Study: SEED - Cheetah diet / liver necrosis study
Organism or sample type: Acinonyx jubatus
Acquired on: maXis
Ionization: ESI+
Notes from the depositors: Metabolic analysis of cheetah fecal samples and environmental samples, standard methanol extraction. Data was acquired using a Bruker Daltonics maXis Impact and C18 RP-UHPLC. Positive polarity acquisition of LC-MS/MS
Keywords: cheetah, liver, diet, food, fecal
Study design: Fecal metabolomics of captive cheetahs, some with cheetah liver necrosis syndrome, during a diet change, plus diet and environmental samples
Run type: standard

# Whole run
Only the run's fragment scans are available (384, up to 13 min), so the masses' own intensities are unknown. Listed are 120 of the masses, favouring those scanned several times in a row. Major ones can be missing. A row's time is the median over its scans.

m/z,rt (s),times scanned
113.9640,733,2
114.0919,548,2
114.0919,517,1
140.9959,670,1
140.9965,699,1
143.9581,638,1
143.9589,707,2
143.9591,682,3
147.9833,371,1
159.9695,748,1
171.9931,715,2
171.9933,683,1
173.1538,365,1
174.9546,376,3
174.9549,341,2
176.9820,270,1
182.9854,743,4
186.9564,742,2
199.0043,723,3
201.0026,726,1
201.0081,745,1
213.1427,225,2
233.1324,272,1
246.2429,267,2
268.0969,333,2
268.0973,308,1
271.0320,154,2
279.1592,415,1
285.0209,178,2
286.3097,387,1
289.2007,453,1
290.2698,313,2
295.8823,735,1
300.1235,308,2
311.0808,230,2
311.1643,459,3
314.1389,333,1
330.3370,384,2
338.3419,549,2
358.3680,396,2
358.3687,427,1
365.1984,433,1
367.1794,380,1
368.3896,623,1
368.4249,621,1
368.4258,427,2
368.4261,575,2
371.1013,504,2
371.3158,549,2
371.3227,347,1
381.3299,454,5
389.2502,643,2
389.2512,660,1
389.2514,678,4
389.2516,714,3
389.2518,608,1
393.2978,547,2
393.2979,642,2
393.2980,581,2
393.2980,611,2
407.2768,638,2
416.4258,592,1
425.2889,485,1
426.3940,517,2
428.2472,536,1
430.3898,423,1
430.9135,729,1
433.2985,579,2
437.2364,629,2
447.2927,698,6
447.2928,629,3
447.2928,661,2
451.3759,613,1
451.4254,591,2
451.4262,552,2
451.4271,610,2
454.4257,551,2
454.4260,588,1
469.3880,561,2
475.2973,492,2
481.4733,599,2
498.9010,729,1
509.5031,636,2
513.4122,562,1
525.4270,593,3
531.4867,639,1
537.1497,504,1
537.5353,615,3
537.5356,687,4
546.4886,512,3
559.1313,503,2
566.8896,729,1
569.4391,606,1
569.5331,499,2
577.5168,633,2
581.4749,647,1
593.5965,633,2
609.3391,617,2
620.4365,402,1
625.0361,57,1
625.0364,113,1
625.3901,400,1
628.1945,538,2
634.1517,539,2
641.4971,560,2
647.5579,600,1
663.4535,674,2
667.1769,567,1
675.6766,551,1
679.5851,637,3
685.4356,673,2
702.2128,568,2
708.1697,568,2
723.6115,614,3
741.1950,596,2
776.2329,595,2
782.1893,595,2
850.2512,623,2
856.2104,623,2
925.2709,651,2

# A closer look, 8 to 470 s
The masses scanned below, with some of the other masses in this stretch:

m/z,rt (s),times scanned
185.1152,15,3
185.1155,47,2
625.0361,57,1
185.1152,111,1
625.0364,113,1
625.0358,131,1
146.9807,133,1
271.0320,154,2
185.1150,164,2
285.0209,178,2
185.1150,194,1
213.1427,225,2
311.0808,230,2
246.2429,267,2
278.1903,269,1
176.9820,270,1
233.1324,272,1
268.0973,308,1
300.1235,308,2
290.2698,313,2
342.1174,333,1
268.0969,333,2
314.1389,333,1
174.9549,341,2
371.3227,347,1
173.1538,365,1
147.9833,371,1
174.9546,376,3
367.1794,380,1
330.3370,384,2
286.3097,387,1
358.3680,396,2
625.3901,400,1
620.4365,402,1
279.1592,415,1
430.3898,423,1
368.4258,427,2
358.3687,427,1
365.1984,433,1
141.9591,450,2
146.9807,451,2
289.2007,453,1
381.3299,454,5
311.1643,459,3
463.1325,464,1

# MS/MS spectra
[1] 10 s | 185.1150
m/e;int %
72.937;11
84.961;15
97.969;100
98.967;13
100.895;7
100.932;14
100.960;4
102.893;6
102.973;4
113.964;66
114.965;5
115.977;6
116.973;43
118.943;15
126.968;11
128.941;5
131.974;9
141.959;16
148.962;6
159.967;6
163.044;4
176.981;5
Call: Reads as inorganic or metal-containing ion. Estimated probability 0.80.

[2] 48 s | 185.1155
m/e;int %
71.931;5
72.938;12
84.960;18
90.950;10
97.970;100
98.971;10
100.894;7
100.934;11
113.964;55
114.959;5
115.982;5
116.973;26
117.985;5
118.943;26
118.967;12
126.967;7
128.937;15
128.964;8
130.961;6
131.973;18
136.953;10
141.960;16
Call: Reads as inorganic or metal-containing ion. Estimated probability 0.80.

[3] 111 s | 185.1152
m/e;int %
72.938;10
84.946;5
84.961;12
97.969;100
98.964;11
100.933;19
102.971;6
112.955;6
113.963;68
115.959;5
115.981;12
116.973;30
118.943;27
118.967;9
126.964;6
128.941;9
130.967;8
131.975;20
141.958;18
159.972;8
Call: Reads as inorganic or metal-containing ion. Estimated probability 0.80.

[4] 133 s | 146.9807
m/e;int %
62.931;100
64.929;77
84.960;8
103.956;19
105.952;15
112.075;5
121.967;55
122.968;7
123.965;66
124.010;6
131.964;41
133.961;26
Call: Reads as inorganic or metal-containing ion. Estimated probability 0.80.

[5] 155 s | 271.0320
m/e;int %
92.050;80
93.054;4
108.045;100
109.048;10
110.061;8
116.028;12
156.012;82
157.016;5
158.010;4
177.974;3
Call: Level 2: sulfamethizole | C9H10N4O2S2 | [M+H]+ | Cc1nnc(NS(=O)(=O)c2ccc(N)cc2)s1.
Annotated peaks:
  92.050 C6H6N+ from *c1ccc(N)cc1
  108.045 C6H6NO+
  110.061 C6H8NO+
  116.028 C3H6N3S+
  156.012 C6H6NO2S+ from *S(=O)(=O)c1ccc(N)cc1

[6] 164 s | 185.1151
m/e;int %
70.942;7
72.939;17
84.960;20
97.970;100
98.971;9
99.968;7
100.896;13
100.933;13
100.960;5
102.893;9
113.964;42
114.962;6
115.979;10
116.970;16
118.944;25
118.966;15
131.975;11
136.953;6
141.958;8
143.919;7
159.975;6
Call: Reads as inorganic or metal-containing ion. Estimated probability 0.80.

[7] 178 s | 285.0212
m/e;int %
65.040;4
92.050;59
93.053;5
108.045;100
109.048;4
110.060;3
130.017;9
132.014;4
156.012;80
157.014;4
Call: Putatively Sulfachloropyridazine (C10H9ClN4O2S, [M+H]+): Nc1ccc(S(=O)(=O)Nc2ccc(Cl)nn2)cc1. (Benzenoids / Benzene and substituted derivatives).
Annotated peaks:
  92.050 C6H6N+ from *c1ccc(N)cc1
  108.045 C6H6NO+
  110.060 C6H8NO+
  130.017 C4H5ClN3+ from *Nc1ccc(Cl)nn1
  156.012 C6H6NO2S+ from *S(=O)(=O)c1ccc(N)cc1

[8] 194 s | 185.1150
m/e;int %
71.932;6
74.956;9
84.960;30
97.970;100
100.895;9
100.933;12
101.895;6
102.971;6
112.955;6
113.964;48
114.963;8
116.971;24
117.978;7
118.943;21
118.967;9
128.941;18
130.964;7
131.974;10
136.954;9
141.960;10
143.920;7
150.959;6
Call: Reads as inorganic or metal-containing ion. Estimated probability 0.80.

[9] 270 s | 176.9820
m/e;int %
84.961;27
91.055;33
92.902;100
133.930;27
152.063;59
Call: Reads as inorganic or metal-containing ion. Estimated probability 0.65.

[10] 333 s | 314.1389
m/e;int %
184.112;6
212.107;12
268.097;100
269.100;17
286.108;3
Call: Likely Coumarin 314, CCOC(=O)c1cc2cc3c4c(c2oc1=O)CCCN4CCC3 (C18H19NO4, [M+H]+). Estimated probability 0.89. Likely class: Coumarins and derivatives.
Annotated peaks:
  184.112 C13H14N+
  212.107 C14H14NO+
  268.097 C16H14NO3+ loss of C2H6O
Ranked candidates for C18H19NO4 [M+H]+:
  0.89 Coumarin 314, CCOC(=O)c1cc2cc3c4c(c2oc1=O)CCCN4CCC3
  0.11 something else

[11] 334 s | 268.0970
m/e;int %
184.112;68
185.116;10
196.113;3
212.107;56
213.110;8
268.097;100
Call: Composition C16H14NO3+; not identified further. Possibly formed in the source. Estimated probability 0.99.
Annotated peaks:
  184.112 C13H14N+ loss of C3O3
  196.113 C14H14N+ loss of C2O3
  212.107 C14H14NO+ loss of C2O2
  268.097 precursor

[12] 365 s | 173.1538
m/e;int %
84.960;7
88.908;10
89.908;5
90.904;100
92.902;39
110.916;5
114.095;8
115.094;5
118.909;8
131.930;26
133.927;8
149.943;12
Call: Likely formula C10H20O2 ([M+H]+, ion C10H21O2+). Some main peaks are unassigned, so the spectrum may be mixed.

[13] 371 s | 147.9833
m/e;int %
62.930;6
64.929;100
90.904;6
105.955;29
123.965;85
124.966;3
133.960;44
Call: Reads as inorganic or metal-containing ion. Estimated probability 0.80.

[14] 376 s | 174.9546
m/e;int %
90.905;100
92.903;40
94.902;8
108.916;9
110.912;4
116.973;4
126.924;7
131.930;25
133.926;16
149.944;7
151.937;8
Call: Reads as inorganic or metal-containing ion. Estimated probability 0.80.

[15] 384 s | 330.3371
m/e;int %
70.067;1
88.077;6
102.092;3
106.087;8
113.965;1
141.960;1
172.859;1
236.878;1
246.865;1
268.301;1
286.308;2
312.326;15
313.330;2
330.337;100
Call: Composition C20H44NO2+; not identified further. Estimated probability 1.00. Likely class: Fatty Acyls.
Annotated peaks:
  268.301 C18H38N+ loss of C2H6O2
  312.326 C20H42NO+ loss of H2O
  330.337 precursor

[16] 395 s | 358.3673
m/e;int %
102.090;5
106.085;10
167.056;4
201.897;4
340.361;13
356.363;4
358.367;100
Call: Ion formula probably C22H48NO2+.

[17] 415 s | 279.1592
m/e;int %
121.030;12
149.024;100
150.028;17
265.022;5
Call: Likely formula C16H22O4 ([M+H]+, ion C16H23O4+). Estimated probability 0.84. Likely class: Benzene and substituted derivatives.
Annotated peaks:
  149.024 C8H5O3+

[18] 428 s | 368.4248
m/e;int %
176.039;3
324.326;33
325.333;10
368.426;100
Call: Ion formula probably C25H54N+.

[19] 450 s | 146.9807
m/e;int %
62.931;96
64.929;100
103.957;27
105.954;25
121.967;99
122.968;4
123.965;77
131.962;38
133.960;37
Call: Reads as inorganic or metal-containing ion. Estimated probability 0.80.

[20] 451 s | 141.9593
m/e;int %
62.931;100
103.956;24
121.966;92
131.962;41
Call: Reads as inorganic or metal-containing ion. Estimated probability 0.80.

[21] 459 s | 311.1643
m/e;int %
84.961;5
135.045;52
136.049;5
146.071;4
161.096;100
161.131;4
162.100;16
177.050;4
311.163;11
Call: [M+H]+, C20H22O3, COc1ccc(C(=O)CC(=O)c2ccc(C(C)(C)C)cc2)cc1, Avobenzone [level 2]. (Phenylpropanoids and polyketides > Linear 1,3-diarylpropanoids).
Annotated peaks:
  135.045 C8H7O2+ methylenedioxybenzyl or methoxybenzoyl
  161.096 C11H13O+ from *C(=O)c1ccc(C(C)(C)C)cc1
  311.163 precursor

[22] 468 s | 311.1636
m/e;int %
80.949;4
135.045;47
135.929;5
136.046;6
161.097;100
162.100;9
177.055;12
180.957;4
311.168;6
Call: Neutral formula C20H22O3 ([M+H]+); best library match Avobenzone, SMILES COc1ccc(C(=O)CC(=O)c2ccc(C(C)(C)C)cc2)cc1.
Annotated peaks:
  135.045 C8H7O2+ methylenedioxybenzyl or methoxybenzoyl
  161.097 C11H13O+ from *C(=O)c1ccc(C(C)(C)C)cc1
  177.055 C10H9O3+ from *C(=O)CC(=O)c1ccc(OC)cc1
  311.168 precursor

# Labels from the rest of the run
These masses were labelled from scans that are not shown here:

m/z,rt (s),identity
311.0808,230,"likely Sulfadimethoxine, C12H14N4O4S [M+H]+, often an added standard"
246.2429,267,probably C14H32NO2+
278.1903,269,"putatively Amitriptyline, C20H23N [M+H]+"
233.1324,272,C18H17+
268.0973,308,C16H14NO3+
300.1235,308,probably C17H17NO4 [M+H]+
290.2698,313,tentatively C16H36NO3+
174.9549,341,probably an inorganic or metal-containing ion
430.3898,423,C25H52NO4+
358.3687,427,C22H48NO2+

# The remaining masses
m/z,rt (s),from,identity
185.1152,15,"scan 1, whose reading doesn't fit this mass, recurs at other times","unknown (perhaps background, or a peak's tail)"
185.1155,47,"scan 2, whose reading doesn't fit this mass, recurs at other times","unknown (perhaps background, or a peak's tail)"
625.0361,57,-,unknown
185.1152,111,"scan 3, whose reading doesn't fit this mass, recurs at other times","unknown (perhaps background, or a peak's tail)"
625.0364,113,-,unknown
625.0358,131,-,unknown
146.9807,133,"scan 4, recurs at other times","probably an inorganic or metal-containing ion (perhaps background, or a peak's tail)"
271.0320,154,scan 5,"putatively sulfamethizole, C9H10N4O2S2 [M+H]+, often an added standard"
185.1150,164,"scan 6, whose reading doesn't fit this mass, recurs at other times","unknown (perhaps background, or a peak's tail)"
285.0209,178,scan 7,"putatively Sulfachloropyridazine, C10H9ClN4O2S [M+H]+, often an added standard"
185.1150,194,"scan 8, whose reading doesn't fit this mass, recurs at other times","unknown (perhaps background, or a peak's tail)"
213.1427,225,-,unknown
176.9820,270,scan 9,probably an inorganic or metal-containing ion
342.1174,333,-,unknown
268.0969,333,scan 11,C16H14NO3+
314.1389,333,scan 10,"likely Coumarin 314, C18H19NO4 [M+H]+, usually a lab contaminant"
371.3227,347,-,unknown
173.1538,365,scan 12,probably C10H20O2 [M+H]+ (the spectrum may be mixed)
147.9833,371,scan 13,probably an inorganic or metal-containing ion
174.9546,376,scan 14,probably an inorganic or metal-containing ion
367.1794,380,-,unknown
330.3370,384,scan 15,C20H44NO2+
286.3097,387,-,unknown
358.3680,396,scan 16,tentatively C22H48NO2+
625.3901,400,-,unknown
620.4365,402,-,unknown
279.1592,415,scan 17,probably C16H22O4 [M+H]+
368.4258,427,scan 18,tentatively C25H54N+
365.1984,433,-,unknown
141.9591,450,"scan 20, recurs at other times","probably an inorganic or metal-containing ion (perhaps background, or a peak's tail)"
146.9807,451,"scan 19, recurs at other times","probably an inorganic or metal-containing ion (perhaps background, or a peak's tail)"
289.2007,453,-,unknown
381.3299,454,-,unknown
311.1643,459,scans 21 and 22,"putatively Avobenzone, C20H22O3 [M+H]+"
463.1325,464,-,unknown